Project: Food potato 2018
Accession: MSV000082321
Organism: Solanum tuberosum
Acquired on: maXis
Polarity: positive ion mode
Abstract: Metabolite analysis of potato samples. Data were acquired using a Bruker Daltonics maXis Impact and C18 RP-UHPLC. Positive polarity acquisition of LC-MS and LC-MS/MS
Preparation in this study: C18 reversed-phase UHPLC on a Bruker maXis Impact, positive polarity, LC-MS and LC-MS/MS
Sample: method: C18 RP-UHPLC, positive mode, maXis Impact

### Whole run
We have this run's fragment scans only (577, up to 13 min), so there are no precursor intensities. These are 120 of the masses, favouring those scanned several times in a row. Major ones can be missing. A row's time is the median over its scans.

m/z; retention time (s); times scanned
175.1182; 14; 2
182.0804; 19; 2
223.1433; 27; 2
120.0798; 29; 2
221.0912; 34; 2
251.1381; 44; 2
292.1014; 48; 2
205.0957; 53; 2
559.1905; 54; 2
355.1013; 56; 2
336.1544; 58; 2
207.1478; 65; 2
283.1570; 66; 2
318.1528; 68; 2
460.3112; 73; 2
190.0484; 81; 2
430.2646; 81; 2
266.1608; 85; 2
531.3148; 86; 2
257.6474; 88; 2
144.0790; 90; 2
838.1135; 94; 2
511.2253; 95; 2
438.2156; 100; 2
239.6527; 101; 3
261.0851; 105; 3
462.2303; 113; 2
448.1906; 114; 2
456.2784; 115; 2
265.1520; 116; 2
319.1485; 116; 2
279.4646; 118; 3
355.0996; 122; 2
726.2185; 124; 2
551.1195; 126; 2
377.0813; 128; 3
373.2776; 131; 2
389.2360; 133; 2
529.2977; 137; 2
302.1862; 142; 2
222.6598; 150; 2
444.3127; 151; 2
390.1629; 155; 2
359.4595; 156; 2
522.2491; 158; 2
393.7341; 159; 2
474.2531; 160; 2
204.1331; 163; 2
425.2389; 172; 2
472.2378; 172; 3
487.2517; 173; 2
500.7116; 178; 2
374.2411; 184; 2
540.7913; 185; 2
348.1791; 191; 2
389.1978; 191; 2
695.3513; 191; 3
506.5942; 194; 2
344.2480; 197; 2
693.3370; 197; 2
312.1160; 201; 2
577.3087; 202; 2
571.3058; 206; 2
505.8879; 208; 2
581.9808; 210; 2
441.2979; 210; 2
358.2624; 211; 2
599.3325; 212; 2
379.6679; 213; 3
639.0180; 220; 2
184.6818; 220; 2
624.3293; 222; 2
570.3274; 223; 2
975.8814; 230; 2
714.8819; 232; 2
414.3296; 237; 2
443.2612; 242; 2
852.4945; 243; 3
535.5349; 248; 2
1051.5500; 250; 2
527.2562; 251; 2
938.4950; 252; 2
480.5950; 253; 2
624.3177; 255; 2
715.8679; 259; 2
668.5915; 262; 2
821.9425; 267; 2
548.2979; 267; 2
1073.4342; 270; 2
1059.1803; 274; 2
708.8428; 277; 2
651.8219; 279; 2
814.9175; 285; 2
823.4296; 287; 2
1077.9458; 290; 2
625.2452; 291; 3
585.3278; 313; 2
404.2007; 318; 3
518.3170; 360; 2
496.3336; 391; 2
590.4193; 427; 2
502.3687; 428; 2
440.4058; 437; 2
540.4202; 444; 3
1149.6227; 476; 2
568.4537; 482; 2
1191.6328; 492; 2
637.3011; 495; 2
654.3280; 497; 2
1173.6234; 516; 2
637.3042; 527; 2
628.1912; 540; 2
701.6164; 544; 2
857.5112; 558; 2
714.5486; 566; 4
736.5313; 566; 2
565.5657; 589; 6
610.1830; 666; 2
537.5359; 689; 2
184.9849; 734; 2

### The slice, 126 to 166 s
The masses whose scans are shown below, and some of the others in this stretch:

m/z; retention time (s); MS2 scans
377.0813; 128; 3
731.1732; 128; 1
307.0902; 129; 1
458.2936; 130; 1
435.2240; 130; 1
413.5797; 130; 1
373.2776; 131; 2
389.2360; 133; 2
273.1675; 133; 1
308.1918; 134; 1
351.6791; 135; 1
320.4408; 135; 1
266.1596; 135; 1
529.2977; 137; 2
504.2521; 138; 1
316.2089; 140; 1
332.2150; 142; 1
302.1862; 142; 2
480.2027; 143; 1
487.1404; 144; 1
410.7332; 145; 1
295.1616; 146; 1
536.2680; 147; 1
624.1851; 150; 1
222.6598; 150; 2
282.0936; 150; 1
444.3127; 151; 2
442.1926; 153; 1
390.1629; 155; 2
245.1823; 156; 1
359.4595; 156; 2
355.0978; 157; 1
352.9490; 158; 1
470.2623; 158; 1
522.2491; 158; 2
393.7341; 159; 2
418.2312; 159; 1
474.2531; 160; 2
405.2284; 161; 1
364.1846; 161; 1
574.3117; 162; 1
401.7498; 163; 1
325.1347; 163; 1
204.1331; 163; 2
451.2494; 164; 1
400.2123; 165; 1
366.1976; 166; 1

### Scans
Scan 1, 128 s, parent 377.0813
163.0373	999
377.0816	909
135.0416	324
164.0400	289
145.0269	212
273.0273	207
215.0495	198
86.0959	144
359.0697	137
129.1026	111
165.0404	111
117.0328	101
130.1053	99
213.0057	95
Mass differences fit H2O to 359.0697. Fragments with one fitting formula: 86.0959 C5H12N+. Ranked ion formulas (unconfirmed): C13H17N2O11+ 0.39; C14H21N2O6S2+ 0.21. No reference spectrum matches.

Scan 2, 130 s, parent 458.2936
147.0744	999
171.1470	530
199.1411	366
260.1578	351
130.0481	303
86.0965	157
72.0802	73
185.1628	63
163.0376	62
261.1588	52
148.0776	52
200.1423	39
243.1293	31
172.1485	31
Peaks explained: 171.1470 C9H19N2O+, 147.0744 C5H11N2O3+. Tentatively CCC(C)C(NC(=O)C(NC(=O)C(N)C(C)C)C(C)C)C(=O)NC(CCC(N)=O)C(=O)O or a related isomer (C21H39N5O6, [M+H]+). Confidence 0.52.

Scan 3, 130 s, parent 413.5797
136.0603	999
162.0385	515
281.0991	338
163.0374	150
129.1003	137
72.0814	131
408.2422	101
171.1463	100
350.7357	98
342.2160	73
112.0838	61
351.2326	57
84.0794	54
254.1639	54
Fragments with one fitting formula: 84.0794 C5H10N+, 72.0814 C4H10N+. Formula: undetermined. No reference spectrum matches.

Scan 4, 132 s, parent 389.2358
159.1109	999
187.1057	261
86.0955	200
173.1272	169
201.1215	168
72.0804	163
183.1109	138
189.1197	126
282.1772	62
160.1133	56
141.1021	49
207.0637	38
Assigned ions: 187.1057 C8H15N2O3+, 173.1272 C8H17N2O2+, 159.1109 C7H15N2O2+, 86.0955 C5H12N+. Ion C17H33N4O6+, likely [M+H]+ of C17H32N4O6; structure open. Confidence 0.82.
Chance of each structure for C17H32N4O6 [M+H]+: CCC(C)C(NC(=O)C(N)CO)C(=O)NC(C(=O)NC(C)C(=O)O)C(C)C, p=0.10; CC(C)CC(N)C(=O)NC(CO)C(=O)NC(C(=O)NC(C)C(=O)O)C(C)C (in silico), p=0.05; CCC(C)C(N)C(=O)NC(CO)C(=O)NC(C(=O)NC(C)C(=O)O)C(C)C (in silico), p=0.03; none of these, p=0.82

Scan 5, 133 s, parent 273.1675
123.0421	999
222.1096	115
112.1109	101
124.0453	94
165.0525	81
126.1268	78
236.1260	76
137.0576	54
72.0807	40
Fragments with one fitting formula: 126.1268 C8H16N+, 112.1109 C7H14N+. Formula: undetermined. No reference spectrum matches.

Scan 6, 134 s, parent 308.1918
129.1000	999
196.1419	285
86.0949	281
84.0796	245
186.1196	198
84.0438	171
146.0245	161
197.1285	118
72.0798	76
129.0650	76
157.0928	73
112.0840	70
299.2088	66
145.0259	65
Fragments with one fitting formula: 86.0949 C5H12N+, 84.0796 C5H10N+, 84.0438 C4H6NO+, 72.0798 C4H10N+. Formula: undetermined. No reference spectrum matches.

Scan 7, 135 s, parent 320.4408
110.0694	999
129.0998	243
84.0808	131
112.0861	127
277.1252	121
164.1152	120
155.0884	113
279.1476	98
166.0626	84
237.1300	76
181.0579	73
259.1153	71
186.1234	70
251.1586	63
Fragments with one fitting formula: 84.0808 C5H10N+. Formula: undetermined. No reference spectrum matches.

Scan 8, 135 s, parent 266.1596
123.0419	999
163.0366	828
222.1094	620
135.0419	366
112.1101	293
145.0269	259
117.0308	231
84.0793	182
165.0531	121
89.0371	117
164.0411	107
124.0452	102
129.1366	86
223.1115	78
Fragments with one fitting formula: 129.1366 C7H17N2+, 112.1101 C7H14N+, 84.0793 C5H10N+. Ranked ion formulas (unconfirmed): C12H20N5O2+ 0.33. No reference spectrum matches.

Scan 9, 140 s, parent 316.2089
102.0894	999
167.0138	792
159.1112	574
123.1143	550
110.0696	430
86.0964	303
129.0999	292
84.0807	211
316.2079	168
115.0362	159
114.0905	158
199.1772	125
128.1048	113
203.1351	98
Ion C16H30NO5+, likely [M+H]+ of C16H29NO5; structure open. This scan alone may not settle the call. Confidence 0.85.
Chance of each structure for C16H29NO5 [M+H]+: COC(=O)CCC(=O)OCCN1C(C)(C)CC(O)CC1(C)C, p=0.09; CC1(C)CC(OC(=O)CCCC(=O)O)CC(C)(C)N1CCO (in silico), p=0.03; none of these, p=0.88

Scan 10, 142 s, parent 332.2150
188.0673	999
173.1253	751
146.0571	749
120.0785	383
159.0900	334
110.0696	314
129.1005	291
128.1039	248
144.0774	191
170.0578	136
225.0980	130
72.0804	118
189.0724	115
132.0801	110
Peaks explained: 173.1253 C8H17N2O2+, 159.0900 C10H11N2+, 146.0571 C9H8NO+, 110.0696 C5H8N3+. Best ion formula, uncertain: C15H30N3O5+. Confidence 0.69.

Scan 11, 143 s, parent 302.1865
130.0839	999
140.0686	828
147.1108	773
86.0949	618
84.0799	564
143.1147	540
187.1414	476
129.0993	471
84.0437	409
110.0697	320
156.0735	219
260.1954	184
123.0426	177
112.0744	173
Fragments with one fitting formula: 86.0949 C5H12N+, 84.0799 C5H10N+, 84.0437 C4H6NO+. Ranked ion formulas (unconfirmed): C14H28N3O2S+ 0.09. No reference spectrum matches.

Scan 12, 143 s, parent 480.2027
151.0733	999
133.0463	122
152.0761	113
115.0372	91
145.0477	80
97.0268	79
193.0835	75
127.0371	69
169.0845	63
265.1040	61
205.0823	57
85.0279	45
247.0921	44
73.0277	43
Fragments: 151.0733 C9H11O2+, 145.0477 C6H9O4+, 115.0372 C5H7O3+. Ion C20H34NO12+, likely [M+NH4]+ of C20H30O12; structure open. Confidence 0.94.
Chance of each structure for C20H30O12 [M+NH4]+: COc1ccc(CCOC2OC(COC3OCC(O)C(O)C3O)C(O)C(O)C2O)cc1O (in silico), p=0.04; COc1cc(CCOC2OC(COC3OCC(O)C(O)C3O)C(O)C(O)C2O)ccc1O (in silico), p=0.04; COc1cc(CCO)ccc1OC1OC(COC2OCC(O)C(O)C2O)C(O)C(O)C1O (in silico), p=0.03; none of these, p=0.89

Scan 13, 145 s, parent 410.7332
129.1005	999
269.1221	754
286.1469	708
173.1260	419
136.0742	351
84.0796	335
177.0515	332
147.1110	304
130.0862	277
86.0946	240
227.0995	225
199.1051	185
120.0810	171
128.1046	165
Fragments with one fitting formula: 86.0946 C5H12N+, 84.0796 C5H10N+. Formula: undetermined. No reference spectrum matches.

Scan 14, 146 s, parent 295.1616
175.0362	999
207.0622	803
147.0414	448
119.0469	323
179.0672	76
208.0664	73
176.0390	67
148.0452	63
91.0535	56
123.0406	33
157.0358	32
Assigned product ions: 207.0622 C11H11O4+, 179.0672 C10H11O3+, 147.0414 C9H7O2+, 119.0469 C8H7O+. Composition C15H23N2O4+; not identified further. Confidence 0.99.

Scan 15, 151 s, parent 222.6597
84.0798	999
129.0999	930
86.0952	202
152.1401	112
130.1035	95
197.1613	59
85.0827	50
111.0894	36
Formula: undetermined. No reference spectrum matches.

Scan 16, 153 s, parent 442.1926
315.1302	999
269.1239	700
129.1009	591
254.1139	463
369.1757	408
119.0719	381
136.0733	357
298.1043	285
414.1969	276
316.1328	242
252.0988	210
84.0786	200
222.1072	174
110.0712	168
Mass differences fit CO to 414.1969. Ion C23H28N3O6+, likely [M+H]+ of C23H27N3O6; structure open. This scan alone may not settle the call. Confidence 0.92.
Chance of each structure for C23H27N3O6 [M+H]+: CC(C)C1NC(=O)C(N)Cc2ccc(O)c(c2)Oc2ccc(cc2)CC(C(=O)O)NC1=O (in silico), p=0.15; none of these, p=0.85

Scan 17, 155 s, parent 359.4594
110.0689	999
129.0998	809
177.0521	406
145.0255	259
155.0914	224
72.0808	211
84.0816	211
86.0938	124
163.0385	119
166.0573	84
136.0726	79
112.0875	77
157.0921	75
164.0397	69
Fragments with one fitting formula: 84.0816 C5H10N+, 72.0808 C4H10N+. Formula: undetermined. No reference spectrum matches.

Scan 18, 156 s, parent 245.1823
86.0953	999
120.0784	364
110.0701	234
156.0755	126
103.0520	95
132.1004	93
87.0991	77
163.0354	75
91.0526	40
Fragments: 132.1004 C6H14NO2+, 103.0520 C8H7+, 86.0953 C5H12N+. Likely H-Ile-Leu-OH, CCC(C)C(N)C(=O)NC(CC(C)C)C(=O)O or a close isomer (C12H24N2O3, [M+H]+). Confidence 0.76.

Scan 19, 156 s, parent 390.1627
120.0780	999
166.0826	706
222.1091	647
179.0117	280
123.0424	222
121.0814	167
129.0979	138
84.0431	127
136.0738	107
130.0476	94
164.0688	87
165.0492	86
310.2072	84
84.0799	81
Fragments with one fitting formula: 84.0799 C5H10N+. Ranked ion formulas (unconfirmed): C19H24N3O6+ 0.33. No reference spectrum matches.

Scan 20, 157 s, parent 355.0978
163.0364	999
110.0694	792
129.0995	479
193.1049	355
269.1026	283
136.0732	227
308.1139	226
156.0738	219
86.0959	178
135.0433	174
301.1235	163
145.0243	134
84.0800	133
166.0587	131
Fragments with one fitting formula: 86.0959 C5H12N+, 84.0800 C5H10N+. Formula: undetermined. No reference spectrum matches.

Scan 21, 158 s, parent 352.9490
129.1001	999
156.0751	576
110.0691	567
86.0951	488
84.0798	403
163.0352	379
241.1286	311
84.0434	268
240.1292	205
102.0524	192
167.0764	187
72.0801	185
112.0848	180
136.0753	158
Fragments with one fitting formula: 102.0524 C4H8NO2+, 86.0951 C5H12N+, 84.0798 C5H10N+, 72.0801 C4H10N+. Formula: undetermined. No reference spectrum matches.

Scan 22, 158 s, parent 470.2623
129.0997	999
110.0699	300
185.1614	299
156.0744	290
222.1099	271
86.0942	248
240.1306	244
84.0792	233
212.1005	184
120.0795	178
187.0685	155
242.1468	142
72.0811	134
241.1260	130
Fragments with one fitting formula: 86.0942 C5H12N+, 84.0792 C5H10N+, 72.0811 C4H10N+. Ranked ion formulas (unconfirmed): C26H36N3O5+ 0.10. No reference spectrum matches.

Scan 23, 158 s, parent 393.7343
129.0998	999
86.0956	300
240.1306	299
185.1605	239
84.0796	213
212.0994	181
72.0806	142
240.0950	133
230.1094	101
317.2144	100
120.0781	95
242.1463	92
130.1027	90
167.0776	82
Fragments with one fitting formula: 86.0956 C5H12N+, 84.0796 C5H10N+, 72.0806 C4H10N+. Formula: undetermined. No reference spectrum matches.

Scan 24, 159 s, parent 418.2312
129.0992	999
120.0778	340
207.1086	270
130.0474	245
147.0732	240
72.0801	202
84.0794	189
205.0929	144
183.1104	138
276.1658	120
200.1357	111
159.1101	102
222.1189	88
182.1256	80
Fragments with one fitting formula: 84.0794 C5H10N+, 72.0801 C4H10N+. Formula: undetermined. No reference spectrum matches.

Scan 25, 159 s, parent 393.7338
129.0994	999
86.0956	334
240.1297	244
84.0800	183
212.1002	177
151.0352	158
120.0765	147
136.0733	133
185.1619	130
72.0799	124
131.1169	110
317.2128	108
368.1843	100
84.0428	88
Fragments with one fitting formula: 86.0956 C5H12N+, 84.0800 C5H10N+, 72.0799 C4H10N+. Formula: undetermined. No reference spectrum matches.

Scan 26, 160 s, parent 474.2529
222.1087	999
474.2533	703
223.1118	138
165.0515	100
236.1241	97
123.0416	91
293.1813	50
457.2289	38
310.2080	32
Fragments: 293.1813 C16H25N2O3+, 222.1087 C12H16NO3+. [M+H]+ of C25H35N3O6, probably Di-dihydrocaffeoyl spermidine, O=C(CCc1ccc(O)c(O)c1)NCCCCNCCCNC(=O)CCc1ccc(O)c(O)c1. Confidence 0.80.
Chance of each structure for C25H35N3O6 [M+H]+: Di-dihydrocaffeoyl spermidine, O=C(CCc1ccc(O)c(O)c1)NCCCCNCCCNC(=O)CCc1ccc(O)c(O)c1, p=0.80; NCCCCN(CCCNC(=O)CCc1ccc(O)c(O)c1)C(=O)CCc1ccc(O)c(O)c1, p=0.06; NCCCNCCCCN(C(=O)CCc1ccc(O)c(O)c1)C(=O)CCc1ccc(O)c(O)c1, p=0.03; NCCCN(CCCCNC(=O)CCc1ccc(O)c(O)c1)C(=O)CCc1ccc(O)c(O)c1, p=0.03; none of these, p=0.08

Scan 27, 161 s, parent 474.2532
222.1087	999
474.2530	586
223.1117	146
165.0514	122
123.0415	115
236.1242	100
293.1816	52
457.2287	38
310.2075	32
Assigned product ions: 293.1816 C16H25N2O3+, 222.1087 C12H16NO3+. [M+H]+ of C25H35N3O6, probably Di-dihydrocaffeoyl spermidine, O=C(CCc1ccc(O)c(O)c1)NCCCCNCCCNC(=O)CCc1ccc(O)c(O)c1. Confidence 0.80. Class: Phenols.
Chance of each structure for C25H35N3O6 [M+H]+: Di-dihydrocaffeoyl spermidine, O=C(CCc1ccc(O)c(O)c1)NCCCCNCCCNC(=O)CCc1ccc(O)c(O)c1, p=0.80; NCCCCN(CCCNC(=O)CCc1ccc(O)c(O)c1)C(=O)CCc1ccc(O)c(O)c1, p=0.06; NCCCNCCCCN(C(=O)CCc1ccc(O)c(O)c1)C(=O)CCc1ccc(O)c(O)c1, p=0.03; NCCCN(CCCCNC(=O)CCc1ccc(O)c(O)c1)C(=O)CCc1ccc(O)c(O)c1, p=0.03; none of these, p=0.08

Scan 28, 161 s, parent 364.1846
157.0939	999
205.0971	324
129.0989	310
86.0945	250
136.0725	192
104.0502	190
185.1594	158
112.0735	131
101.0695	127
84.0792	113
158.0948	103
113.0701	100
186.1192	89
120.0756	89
Fragments with one fitting formula: 113.0701 C5H9N2O+, 101.0695 C4H9N2O+, 86.0945 C5H12N+, 84.0792 C5H10N+. Formula: undetermined. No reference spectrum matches.

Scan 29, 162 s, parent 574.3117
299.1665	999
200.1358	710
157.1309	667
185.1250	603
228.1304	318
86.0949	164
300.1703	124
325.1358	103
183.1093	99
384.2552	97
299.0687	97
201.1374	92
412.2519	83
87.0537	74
Fragments: 325.1358 C15H21N2O6+, 86.0949 C5H12N+. Ion C24H44N7O9+, likely [M+H]+ of C24H43N7O9; structure open. Confidence 0.98.

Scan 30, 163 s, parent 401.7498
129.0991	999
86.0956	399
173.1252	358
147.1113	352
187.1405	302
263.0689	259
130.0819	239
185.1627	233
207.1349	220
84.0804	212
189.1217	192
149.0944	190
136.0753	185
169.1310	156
Fragments with one fitting formula: 86.0956 C5H12N+, 84.0804 C5H10N+. Formula: undetermined. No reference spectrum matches.

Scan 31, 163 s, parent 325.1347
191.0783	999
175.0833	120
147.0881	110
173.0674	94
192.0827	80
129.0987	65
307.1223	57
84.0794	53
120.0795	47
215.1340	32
[M+H]+ of C15H20N2O6, probably Quinoxalinedione + 2Methyl +, Cc1cc2[nH]c(=O)c(=O)n(CC(O)C(O)C(O)CO)c2cc1C. Confidence 0.72.
Chance of each structure for C15H20N2O6 [M+H]+: Quinoxalinedione + 2Methyl +, Cc1cc2[nH]c(=O)c(=O)n(CC(O)C(O)C(O)CO)c2cc1C, p=0.72; Cc1cc2[nH]c(=O)c(=O)[nH]c2c(CC(O)C(O)C(O)CO)c1C, p=0.04; none of these, p=0.24

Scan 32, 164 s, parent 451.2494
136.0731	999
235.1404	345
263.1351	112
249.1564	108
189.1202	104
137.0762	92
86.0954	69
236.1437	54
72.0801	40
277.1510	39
Assigned ions: 249.1564 C14H21N2O2+, 235.1404 C13H19N2O2+, 189.1202 C8H17N2O3+, 86.0954 C5H12N+. Ion C22H35N4O6+, likely [M+H]+ of C22H34N4O6; structure open. Confidence 1.00.

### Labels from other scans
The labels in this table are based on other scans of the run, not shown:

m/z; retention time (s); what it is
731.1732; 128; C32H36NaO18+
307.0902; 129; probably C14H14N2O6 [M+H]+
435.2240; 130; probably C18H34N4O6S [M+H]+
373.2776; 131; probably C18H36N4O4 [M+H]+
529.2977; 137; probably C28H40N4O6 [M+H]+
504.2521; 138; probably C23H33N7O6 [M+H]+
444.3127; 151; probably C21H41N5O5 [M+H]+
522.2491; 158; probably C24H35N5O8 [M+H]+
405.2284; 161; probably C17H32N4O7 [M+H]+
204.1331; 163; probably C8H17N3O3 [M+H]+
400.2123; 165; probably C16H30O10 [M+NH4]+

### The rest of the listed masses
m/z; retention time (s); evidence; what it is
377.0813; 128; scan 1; unknown
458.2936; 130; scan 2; tentatively CCC(C)C(NC(=O)C(NC(=O)C(N)C(C)C)C(C)C)C(=O)NC(CCC(N)=O)C(=O)O or an isomer, C21H39N5O6 [M+H]+
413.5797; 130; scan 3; unknown
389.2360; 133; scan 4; probably C17H32N4O6 [M+H]+
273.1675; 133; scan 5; unknown
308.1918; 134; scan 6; unknown
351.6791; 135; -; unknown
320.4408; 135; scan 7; unknown
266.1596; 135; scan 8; unknown
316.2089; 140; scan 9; probably C16H29NO5 [M+H]+
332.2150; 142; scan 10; tentatively C15H30N3O5+
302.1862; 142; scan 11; unknown
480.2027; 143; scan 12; probably C20H30O12 [M+NH4]+
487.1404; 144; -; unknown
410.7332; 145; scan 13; unknown
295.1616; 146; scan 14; C15H23N2O4+
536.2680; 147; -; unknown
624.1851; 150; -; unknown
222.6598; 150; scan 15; unknown
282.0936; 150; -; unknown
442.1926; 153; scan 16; probably C23H27N3O6 [M+H]+
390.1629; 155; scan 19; unknown
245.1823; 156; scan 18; likely H-Ile-Leu-OH or an isomer, C12H24N2O3 [M+H]+
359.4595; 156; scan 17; unknown
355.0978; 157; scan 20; unknown
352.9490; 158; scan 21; unknown
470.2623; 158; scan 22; unknown
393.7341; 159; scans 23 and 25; unknown
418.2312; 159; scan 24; unknown
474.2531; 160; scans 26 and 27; likely Di-dihydrocaffeoyl spermidine, C25H35N3O6 [M+H]+
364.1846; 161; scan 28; unknown
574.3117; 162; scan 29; probably C24H43N7O9 [M+H]+
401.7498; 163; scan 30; unknown
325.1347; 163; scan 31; likely Quinoxalinedione + 2Methyl +, C15H20N2O6 [M+H]+
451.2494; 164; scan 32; probably C22H34N4O6 [M+H]+
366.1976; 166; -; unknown